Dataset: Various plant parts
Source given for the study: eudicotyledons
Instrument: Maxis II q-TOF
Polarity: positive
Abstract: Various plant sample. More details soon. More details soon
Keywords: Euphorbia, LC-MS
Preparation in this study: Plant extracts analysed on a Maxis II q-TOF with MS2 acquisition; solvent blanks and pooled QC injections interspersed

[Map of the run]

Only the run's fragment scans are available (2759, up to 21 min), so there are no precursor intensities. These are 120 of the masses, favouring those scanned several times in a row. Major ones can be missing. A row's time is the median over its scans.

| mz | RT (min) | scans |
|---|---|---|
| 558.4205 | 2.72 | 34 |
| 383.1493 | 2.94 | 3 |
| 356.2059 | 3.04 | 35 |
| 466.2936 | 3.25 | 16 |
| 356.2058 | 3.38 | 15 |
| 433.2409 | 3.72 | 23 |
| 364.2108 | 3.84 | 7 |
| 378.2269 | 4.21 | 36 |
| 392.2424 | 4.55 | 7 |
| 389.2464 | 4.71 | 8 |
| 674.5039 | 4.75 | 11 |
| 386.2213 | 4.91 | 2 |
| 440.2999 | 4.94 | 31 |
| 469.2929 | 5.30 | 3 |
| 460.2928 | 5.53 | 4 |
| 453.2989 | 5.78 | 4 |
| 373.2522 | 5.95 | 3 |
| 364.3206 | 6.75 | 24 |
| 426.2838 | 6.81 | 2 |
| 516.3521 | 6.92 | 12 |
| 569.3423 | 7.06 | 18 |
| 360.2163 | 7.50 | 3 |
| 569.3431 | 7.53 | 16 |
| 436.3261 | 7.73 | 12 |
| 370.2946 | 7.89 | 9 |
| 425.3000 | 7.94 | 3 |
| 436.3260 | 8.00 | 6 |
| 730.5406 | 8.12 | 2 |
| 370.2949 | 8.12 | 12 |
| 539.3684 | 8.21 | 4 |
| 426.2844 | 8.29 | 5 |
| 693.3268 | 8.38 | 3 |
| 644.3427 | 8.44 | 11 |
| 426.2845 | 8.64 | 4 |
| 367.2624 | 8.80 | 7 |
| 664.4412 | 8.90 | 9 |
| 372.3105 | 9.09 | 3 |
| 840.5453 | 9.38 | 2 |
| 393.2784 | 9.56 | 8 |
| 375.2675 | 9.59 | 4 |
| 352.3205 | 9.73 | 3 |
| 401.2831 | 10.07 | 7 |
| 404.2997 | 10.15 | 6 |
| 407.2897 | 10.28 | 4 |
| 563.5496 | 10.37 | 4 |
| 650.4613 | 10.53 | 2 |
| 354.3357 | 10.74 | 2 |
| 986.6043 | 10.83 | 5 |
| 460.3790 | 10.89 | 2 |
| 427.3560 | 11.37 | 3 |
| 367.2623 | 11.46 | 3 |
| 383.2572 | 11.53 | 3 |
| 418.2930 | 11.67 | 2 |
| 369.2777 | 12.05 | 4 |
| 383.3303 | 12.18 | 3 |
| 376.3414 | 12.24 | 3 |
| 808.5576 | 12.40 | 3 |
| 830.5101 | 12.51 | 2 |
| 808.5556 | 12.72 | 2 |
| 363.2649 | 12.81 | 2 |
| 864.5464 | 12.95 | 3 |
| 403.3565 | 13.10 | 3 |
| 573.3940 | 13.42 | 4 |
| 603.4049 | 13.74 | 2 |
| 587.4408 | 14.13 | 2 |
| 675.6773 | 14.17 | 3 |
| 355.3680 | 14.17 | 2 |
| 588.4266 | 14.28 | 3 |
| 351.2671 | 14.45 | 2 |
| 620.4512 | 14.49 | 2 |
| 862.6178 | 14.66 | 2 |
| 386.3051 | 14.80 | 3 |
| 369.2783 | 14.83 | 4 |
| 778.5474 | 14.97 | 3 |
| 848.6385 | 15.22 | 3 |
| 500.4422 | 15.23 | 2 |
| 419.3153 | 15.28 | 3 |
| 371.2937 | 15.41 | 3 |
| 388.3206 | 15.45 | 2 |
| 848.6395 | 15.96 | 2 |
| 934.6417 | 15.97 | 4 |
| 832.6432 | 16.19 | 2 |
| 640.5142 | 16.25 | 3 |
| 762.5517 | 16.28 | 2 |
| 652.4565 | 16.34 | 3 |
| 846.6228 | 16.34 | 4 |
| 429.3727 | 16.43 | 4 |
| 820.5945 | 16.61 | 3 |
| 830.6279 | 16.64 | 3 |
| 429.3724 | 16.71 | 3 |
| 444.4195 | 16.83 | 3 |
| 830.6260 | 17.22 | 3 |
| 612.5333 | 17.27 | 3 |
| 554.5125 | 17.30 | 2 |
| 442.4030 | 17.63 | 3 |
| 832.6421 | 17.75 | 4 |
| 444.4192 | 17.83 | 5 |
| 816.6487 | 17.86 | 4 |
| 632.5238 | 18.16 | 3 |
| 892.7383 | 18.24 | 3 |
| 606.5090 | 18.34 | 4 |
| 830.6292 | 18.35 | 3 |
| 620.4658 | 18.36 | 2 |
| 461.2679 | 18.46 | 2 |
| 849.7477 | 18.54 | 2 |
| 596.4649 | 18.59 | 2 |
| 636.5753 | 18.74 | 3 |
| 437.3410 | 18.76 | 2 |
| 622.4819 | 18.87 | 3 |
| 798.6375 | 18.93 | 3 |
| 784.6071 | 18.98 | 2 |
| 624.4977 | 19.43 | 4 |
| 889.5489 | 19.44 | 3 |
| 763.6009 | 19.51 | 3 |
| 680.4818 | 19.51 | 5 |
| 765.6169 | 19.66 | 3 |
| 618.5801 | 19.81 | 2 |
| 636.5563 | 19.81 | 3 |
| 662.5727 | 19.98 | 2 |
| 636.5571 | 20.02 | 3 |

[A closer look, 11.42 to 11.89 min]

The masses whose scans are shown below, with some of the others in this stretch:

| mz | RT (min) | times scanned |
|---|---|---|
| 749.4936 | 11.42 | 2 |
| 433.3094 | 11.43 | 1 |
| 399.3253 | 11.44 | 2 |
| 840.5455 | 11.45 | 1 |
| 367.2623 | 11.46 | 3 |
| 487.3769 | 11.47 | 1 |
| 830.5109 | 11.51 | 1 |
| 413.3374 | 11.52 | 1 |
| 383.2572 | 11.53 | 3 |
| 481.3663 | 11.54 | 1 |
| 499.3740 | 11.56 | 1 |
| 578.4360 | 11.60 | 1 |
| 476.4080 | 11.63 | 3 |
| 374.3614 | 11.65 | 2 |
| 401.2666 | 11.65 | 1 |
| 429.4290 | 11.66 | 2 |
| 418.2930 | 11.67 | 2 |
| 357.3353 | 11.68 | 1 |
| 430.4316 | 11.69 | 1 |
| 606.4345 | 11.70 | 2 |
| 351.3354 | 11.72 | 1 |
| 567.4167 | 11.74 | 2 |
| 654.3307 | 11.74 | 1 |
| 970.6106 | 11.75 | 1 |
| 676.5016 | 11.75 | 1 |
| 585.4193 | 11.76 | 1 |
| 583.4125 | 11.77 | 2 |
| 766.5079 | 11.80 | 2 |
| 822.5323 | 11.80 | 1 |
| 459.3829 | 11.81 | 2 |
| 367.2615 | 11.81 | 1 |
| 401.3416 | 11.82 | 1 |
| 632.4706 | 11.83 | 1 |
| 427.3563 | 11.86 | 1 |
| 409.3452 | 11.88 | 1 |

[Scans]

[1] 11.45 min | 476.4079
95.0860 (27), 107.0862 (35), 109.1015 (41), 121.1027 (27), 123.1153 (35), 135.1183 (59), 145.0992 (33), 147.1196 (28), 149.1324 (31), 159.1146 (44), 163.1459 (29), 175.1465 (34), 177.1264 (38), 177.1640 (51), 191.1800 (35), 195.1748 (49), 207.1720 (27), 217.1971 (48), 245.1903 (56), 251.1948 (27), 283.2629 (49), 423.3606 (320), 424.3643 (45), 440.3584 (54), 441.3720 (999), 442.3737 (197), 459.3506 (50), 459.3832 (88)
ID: Ion C30H54NO3+, likely [M+NH4]+ of C30H50O3; structure open. (p = 0.93).
Fragment ions:
109.1015 C8H13+
177.1640 C13H21+
245.1903 C17H25O+
283.2629 C18H35O2+
423.3606 C30H47O+ (2 H2O + NH3 lost)
441.3720 C30H49O2+ (H2O + NH3 lost)
459.3832 C30H51O3+ (NH3 lost)

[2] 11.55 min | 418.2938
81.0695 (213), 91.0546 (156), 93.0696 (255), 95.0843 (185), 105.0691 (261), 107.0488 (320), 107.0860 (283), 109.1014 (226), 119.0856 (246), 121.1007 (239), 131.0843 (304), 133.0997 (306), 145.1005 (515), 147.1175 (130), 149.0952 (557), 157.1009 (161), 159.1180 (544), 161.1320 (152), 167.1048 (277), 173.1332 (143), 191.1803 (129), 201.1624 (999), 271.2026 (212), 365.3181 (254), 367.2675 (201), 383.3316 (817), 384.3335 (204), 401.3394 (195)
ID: Ion C25H40NO4+, likely [M+NH4]+ of C25H36O4; structure open. (p = 0.71).
Fragment ions:
81.0695 C6H9+
91.0546 C7H7+
93.0696 C7H9+
95.0843 C7H11+
105.0691 C8H9+
107.0488 C7H7O+
107.0860 C8H11+
109.1014 C8H13+
119.0856 C9H11+
131.0843 C10H11+
145.1005 C11H13+
149.0952 C10H13O+
157.1009 C12H13+
201.1624 C15H21+

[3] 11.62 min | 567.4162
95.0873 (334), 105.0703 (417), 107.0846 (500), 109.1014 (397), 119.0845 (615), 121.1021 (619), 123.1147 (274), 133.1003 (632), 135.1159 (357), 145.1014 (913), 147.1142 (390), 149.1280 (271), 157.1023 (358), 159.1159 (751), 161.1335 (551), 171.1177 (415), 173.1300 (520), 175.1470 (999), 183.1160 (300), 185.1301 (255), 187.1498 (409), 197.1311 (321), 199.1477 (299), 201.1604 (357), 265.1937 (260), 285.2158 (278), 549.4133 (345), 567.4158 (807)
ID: Ion formula probably C40H55O2+. A better scan would help confirm this.

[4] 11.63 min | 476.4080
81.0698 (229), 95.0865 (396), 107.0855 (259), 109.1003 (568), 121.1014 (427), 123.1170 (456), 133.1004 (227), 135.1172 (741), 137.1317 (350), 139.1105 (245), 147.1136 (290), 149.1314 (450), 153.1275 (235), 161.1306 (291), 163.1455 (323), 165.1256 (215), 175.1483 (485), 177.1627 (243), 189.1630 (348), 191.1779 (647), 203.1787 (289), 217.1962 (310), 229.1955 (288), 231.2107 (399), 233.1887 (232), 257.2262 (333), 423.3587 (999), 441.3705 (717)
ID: Ion C30H54NO3+, likely [M+NH4]+ of C30H50O3; structure open. (p = 0.94).
Fragment ions:
81.0698 C6H9+
107.0855 C8H11+
109.1003 C8H13+
137.1317 C10H17+
139.1105 C9H15O+
153.1275 C10H17O+
177.1627 C13H21+
189.1630 C14H21+
191.1779 C14H23+
203.1787 C15H23+
231.2107 C17H27+
233.1887 C16H25O+
257.2262 C19H29+
423.3587 C30H47O+ (2 H2O + NH3 lost)
441.3705 C30H49O2+ (H2O + NH3 lost)

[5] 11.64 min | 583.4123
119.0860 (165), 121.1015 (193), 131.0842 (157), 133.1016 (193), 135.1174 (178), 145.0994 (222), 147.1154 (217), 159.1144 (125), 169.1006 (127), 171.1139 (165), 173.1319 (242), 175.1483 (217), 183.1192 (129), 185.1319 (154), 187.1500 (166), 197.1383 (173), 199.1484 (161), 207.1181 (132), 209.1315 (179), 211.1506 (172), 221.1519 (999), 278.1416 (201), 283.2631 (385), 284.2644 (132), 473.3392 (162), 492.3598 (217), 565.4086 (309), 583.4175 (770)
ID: Low-mass fragments fit 169.1006 C13H13+.

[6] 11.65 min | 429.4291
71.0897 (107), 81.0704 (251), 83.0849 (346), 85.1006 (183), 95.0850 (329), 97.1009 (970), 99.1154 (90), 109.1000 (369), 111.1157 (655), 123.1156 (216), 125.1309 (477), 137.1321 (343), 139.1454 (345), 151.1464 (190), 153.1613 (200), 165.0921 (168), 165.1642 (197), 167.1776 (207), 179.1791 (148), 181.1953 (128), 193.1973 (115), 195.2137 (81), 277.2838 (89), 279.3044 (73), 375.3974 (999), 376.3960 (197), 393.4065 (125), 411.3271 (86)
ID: Precursor loses 2 H2O to 393.4065, 3 H2O to 375.3974. Ranked ion formulas (unconfirmed): C27H57O3+, score 0.57. Top candidate: [M+H]+ of C27H56O3. If C27H57O3+: assigned ions: 393.4065 C27H53O+, 375.3974 C27H51+, 181.1953 C13H25+, 179.1791 C13H23+, 165.1642 C12H21+, 137.1321 C10H17+, 111.1157 C8H15+, 109.1000 C8H13+, 97.1009 C7H13+, 95.0850 C7H11+, 85.1006 C6H13+, 83.0849 C6H11+, 81.0704 C6H9+.

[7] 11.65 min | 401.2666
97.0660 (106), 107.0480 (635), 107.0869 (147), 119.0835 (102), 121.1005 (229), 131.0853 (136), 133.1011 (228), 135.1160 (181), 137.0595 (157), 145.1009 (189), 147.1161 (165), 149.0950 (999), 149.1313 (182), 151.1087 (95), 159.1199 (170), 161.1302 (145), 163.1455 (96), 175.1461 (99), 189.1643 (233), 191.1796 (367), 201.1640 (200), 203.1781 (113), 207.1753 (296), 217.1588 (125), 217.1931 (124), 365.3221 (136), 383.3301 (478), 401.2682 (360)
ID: Elutes with scan 2, and the two masses fit one molecule, C25H36O4, as [M+NH4]+ there and [M+H]+ here. Without that clue: Low-mass fragments fit 145.1009 C11H13+, 131.0853 C10H11+.

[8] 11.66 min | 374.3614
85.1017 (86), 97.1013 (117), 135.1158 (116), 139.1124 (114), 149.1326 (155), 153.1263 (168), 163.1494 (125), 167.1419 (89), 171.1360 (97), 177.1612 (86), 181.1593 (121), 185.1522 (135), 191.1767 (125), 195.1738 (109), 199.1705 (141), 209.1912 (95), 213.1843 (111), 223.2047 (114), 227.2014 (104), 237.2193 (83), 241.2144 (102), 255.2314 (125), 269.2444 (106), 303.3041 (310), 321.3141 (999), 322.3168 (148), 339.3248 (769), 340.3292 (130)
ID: Ion C22H48NO3+, likely [M+NH4]+ of C22H44O3; structure open. (p = 0.92). Likely class: Fatty Acyls.
Fragment ions:
85.1017 C6H13+
97.1013 C7H13+
153.1263 C10H17O+
167.1419 C11H19O+
185.1522 C11H21O2+
195.1738 C13H23O+
303.3041 C22H39+
321.3141 C22H41O+ (2 H2O + NH3 lost)
339.3248 C22H43O2+ (H2O + NH3 lost)

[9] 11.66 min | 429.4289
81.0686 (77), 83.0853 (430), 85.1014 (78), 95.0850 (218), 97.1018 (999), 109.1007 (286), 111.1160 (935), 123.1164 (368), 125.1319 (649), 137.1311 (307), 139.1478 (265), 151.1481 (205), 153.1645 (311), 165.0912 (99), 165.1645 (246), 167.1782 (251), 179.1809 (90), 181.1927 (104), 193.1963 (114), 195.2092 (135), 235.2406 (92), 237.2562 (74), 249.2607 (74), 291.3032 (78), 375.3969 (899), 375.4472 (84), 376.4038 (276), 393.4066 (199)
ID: Ion C27H57O3+, likely [M+H]+ of C27H56O3; structure open. (p = 0.99). Likely class: Fatty Acyls.
Fragment ions:
83.0853 C6H11+
85.1014 C6H13+
95.0850 C7H11+
97.1018 C7H13+
109.1007 C8H13+
111.1160 C8H15+
125.1319 C9H17+
137.1311 C10H17+
139.1478 C10H19+
151.1481 C11H19+
167.1782 C12H23+
195.2092 C14H27+
235.2406 C17H31+
375.3969 C27H51+ (3 H2O lost)
393.4066 C27H53O+ (2 H2O lost)

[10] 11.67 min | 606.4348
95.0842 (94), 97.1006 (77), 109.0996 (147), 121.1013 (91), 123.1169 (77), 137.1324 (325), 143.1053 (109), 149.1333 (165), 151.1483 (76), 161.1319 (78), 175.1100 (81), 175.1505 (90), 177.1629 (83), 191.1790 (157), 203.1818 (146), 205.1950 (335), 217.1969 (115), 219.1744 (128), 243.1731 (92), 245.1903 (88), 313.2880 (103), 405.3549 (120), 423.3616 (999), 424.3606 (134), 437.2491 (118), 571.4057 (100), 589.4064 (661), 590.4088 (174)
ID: Ion formula probably C35H60NO7+. (p = 0.65).
Fragment ions:
97.1006 C7H13+
137.1324 C10H17+
143.1053 C8H15O2+
151.1483 C11H19+
177.1629 C13H21+
191.1790 C14H23+
205.1950 C15H25+
219.1744 C15H23O+
243.1731 C17H23O+
245.1903 C17H25O+
313.2880 C23H37+
405.3549 C23H49O5+
423.3616 C30H47O+
589.4064 C35H57O7+ (NH3 lost)

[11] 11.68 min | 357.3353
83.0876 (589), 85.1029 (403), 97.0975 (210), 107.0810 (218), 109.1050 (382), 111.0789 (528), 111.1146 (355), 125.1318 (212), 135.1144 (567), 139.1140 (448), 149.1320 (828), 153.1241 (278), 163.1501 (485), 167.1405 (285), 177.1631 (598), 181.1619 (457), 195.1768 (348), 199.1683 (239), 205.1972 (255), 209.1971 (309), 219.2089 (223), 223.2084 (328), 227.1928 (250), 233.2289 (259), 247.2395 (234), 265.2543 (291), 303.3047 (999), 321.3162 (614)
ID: Elutes with scan 8, and together they fit one molecule, C22H44O3, as [M+NH4]+ there and [M+H]+ here. The ion is then C22H45O3+.

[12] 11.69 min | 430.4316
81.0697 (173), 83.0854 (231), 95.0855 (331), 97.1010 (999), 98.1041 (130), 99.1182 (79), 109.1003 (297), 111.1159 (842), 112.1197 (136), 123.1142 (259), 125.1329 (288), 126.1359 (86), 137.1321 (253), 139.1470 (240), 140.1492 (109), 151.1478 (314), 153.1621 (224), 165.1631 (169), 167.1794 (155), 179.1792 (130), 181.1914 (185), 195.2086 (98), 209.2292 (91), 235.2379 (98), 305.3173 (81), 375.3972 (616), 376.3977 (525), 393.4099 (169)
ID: Ion C27H57O3+, likely [M+H]+ of C27H56O3; structure open. The selected precursor is its M+1 isotope peak. (p = 0.80)

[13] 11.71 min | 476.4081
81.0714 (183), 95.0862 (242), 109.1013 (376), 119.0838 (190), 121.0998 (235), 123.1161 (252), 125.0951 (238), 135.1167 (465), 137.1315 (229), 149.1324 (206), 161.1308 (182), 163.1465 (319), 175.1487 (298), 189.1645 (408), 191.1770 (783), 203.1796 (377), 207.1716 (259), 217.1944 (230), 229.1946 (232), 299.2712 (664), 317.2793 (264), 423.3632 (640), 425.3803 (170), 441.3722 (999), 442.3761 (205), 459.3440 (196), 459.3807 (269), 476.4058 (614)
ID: Ion C30H54NO3+, likely [M+NH4]+ of C30H50O3; structure open.

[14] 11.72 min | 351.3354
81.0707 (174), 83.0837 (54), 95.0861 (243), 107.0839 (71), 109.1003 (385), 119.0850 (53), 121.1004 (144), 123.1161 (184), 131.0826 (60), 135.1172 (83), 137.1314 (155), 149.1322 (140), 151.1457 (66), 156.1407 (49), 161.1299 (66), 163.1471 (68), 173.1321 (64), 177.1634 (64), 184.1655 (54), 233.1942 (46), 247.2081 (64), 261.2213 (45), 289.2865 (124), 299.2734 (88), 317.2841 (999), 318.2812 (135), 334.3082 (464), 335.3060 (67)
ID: Ion formula probably C22H43N2O+. (p = 0.78).
Fragment ions:
95.0861 C7H11+
109.1003 C8H13+
119.0850 C9H11+
137.1314 C10H17+
163.1471 C12H19+
177.1634 C13H21+
334.3082 C22H40NO+ (NH3 lost)
335.3060 C21H39N2O+ (CH4 lost)

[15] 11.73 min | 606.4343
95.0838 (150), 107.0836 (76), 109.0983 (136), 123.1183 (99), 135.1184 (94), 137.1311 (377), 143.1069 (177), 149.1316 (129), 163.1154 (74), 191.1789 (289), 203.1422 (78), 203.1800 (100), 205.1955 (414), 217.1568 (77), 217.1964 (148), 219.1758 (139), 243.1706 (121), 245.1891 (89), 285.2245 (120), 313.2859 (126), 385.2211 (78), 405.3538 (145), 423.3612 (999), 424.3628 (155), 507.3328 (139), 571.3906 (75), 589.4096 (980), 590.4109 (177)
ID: Ion formula probably C35H60NO7+. (p = 0.65).
Fragment ions:
137.1311 C10H17+
143.1069 C8H15O2+
191.1789 C14H23+
203.1422 C14H19O+
245.1891 C17H25O+
385.2211 C20H33O7+
423.3612 C30H47O+
589.4096 C35H57O7+ (NH3 lost)

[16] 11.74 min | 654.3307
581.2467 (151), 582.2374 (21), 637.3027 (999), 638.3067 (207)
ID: Ion formula probably C33H54NO8P2+. The call may need more than this one scan. (p = 0.68).
Chance of each structure for C33H50O8P2 [M+NH4]+:
CC(C)(C)c1ccc(OP2(=O)OCC3(CO2)COP(=O)(Oc2ccc(C(C)(C)C)cc2C(C)(C)C)OC3)c(C(C)(C)C)c1: 0.34
not listed: 0.66
Fragment ions:
637.3027 C33H51O8P2+ (NH3 lost)

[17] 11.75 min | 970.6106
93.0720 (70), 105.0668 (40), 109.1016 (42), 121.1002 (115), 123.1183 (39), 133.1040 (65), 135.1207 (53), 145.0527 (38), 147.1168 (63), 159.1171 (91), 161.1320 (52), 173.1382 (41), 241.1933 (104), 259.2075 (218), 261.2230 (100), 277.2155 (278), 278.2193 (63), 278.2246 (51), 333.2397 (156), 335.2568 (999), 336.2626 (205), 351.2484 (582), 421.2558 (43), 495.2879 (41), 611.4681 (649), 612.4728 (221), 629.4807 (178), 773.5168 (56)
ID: Ion formula probably C48H94NO14P2+. (p = 0.58).
Fragment ions:
109.1016 C8H13+
159.1171 C12H15+
241.1933 C18H25+
277.2155 C18H29O2+
333.2397 C21H33O3+
335.2568 C21H35O3+
421.2558 C24H37O6+
495.2879 C34H39O3+
629.4807 C36H71O4P2+

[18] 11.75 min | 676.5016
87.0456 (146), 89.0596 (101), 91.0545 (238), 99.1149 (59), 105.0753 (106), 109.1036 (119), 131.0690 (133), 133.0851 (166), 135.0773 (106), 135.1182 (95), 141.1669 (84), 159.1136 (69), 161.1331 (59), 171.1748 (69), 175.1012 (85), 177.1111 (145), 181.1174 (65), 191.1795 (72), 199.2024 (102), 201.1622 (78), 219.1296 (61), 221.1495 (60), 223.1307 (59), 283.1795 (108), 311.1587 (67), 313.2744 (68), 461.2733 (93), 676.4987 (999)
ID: Low-mass fragments fit 91.0545 C7H7+, 89.0596 C4H9O2+.

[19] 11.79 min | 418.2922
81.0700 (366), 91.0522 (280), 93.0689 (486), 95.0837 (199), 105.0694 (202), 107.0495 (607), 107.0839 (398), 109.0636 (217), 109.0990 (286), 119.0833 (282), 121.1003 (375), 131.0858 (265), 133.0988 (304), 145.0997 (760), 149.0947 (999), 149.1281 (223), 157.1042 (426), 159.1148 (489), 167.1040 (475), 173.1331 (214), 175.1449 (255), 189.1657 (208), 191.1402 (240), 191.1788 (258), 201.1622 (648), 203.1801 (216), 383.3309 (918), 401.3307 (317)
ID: Low-mass fragments fit 107.0495 C7H7O+, 105.0694 C8H9+, 93.0689 C7H9+, 81.0700 C6H9+.

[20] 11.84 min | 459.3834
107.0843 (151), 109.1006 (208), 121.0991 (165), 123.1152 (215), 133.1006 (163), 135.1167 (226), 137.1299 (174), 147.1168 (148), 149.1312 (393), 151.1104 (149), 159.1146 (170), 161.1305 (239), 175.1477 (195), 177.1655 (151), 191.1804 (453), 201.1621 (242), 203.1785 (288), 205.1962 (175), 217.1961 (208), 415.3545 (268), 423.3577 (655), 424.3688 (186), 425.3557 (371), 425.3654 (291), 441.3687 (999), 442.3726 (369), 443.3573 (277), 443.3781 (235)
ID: Low-mass fragments fit 109.1006 C8H13+.

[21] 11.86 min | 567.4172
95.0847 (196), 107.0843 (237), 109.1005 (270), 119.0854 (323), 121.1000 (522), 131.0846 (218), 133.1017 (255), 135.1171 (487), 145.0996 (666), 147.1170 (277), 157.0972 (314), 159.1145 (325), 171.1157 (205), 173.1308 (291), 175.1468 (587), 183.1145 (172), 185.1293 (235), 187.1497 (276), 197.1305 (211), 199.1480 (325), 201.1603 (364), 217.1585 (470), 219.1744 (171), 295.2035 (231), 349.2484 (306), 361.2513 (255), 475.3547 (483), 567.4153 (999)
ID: Ion C40H55O2+, likely [M+H]+ of C40H54O2; structure open. (p = 0.72). Likely class: Prenol lipids.
Fragment ions:
95.0847 C7H11+
107.0843 C8H11+
109.1005 C8H13+
119.0854 C9H11+
131.0846 C10H11+
171.1157 C13H15+
199.1480 C15H19+
217.1585 C15H21O+
219.1744 C15H23O+
295.2035 C21H27O+
361.2513 C26H33O+
475.3547 C33H47O2+ (C7H8 lost)
567.4153 precursor

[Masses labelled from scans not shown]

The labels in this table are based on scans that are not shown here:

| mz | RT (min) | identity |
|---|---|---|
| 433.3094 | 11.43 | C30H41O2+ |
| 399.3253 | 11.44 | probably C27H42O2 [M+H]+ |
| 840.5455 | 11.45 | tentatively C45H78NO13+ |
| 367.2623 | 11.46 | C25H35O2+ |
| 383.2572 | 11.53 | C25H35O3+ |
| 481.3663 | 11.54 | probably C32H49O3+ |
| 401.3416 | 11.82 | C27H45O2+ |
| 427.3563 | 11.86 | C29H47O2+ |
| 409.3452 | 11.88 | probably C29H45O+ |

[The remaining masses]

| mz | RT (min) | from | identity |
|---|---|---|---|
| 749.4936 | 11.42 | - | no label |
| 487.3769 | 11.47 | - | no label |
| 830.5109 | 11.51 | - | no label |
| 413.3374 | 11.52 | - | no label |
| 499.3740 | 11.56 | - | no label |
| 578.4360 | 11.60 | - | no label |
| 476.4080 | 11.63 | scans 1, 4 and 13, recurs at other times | probably C30H50O3 [M+NH4]+ (perhaps background, or a peak's tail) |
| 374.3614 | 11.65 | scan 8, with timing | probably [M+NH4]+ of the molecule that gives 357.3353 (C22H44O3) |
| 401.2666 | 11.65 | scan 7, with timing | probably [M+H]+ of the molecule that gives 418.2930 (C25H36O4) |
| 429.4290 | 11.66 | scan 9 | probably C27H56O3 [M+H]+ |
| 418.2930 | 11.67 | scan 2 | probably C25H36O4 [M+NH4]+ |
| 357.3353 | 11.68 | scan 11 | probably C22H44O3 [M+H]+ (the spectrum may be mixed) |
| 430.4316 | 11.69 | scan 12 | perhaps an isotope peak of C27H57O3+ |
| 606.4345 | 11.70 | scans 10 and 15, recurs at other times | tentatively C35H60NO7+ (perhaps background, or a peak's tail) |
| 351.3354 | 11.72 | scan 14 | tentatively C22H43N2O+ |
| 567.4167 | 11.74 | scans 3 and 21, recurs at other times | probably C40H54O2 [M+H]+ (perhaps background, or a peak's tail) |
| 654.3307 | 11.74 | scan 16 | tentatively C33H54NO8P2+ |
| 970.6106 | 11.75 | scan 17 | tentatively C48H94NO14P2+ |
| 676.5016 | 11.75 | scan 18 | no label |
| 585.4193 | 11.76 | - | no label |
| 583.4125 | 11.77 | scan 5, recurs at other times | no label (perhaps background, or a peak's tail) |
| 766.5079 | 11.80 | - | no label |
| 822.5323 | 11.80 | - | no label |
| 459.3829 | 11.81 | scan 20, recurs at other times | no label (perhaps background, or a peak's tail) |
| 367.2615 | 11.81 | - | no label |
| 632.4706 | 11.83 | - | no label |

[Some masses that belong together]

- At 11.67 min, 2 masses probably come from one molecule, C25H36O4: 418.2930 [M+NH4]+ and 401.2666 [M+H]+.
- At 11.68 min, 2 masses probably come from one molecule, C22H44O3: 357.3353 [M+H]+ and 374.3614 [M+NH4]+.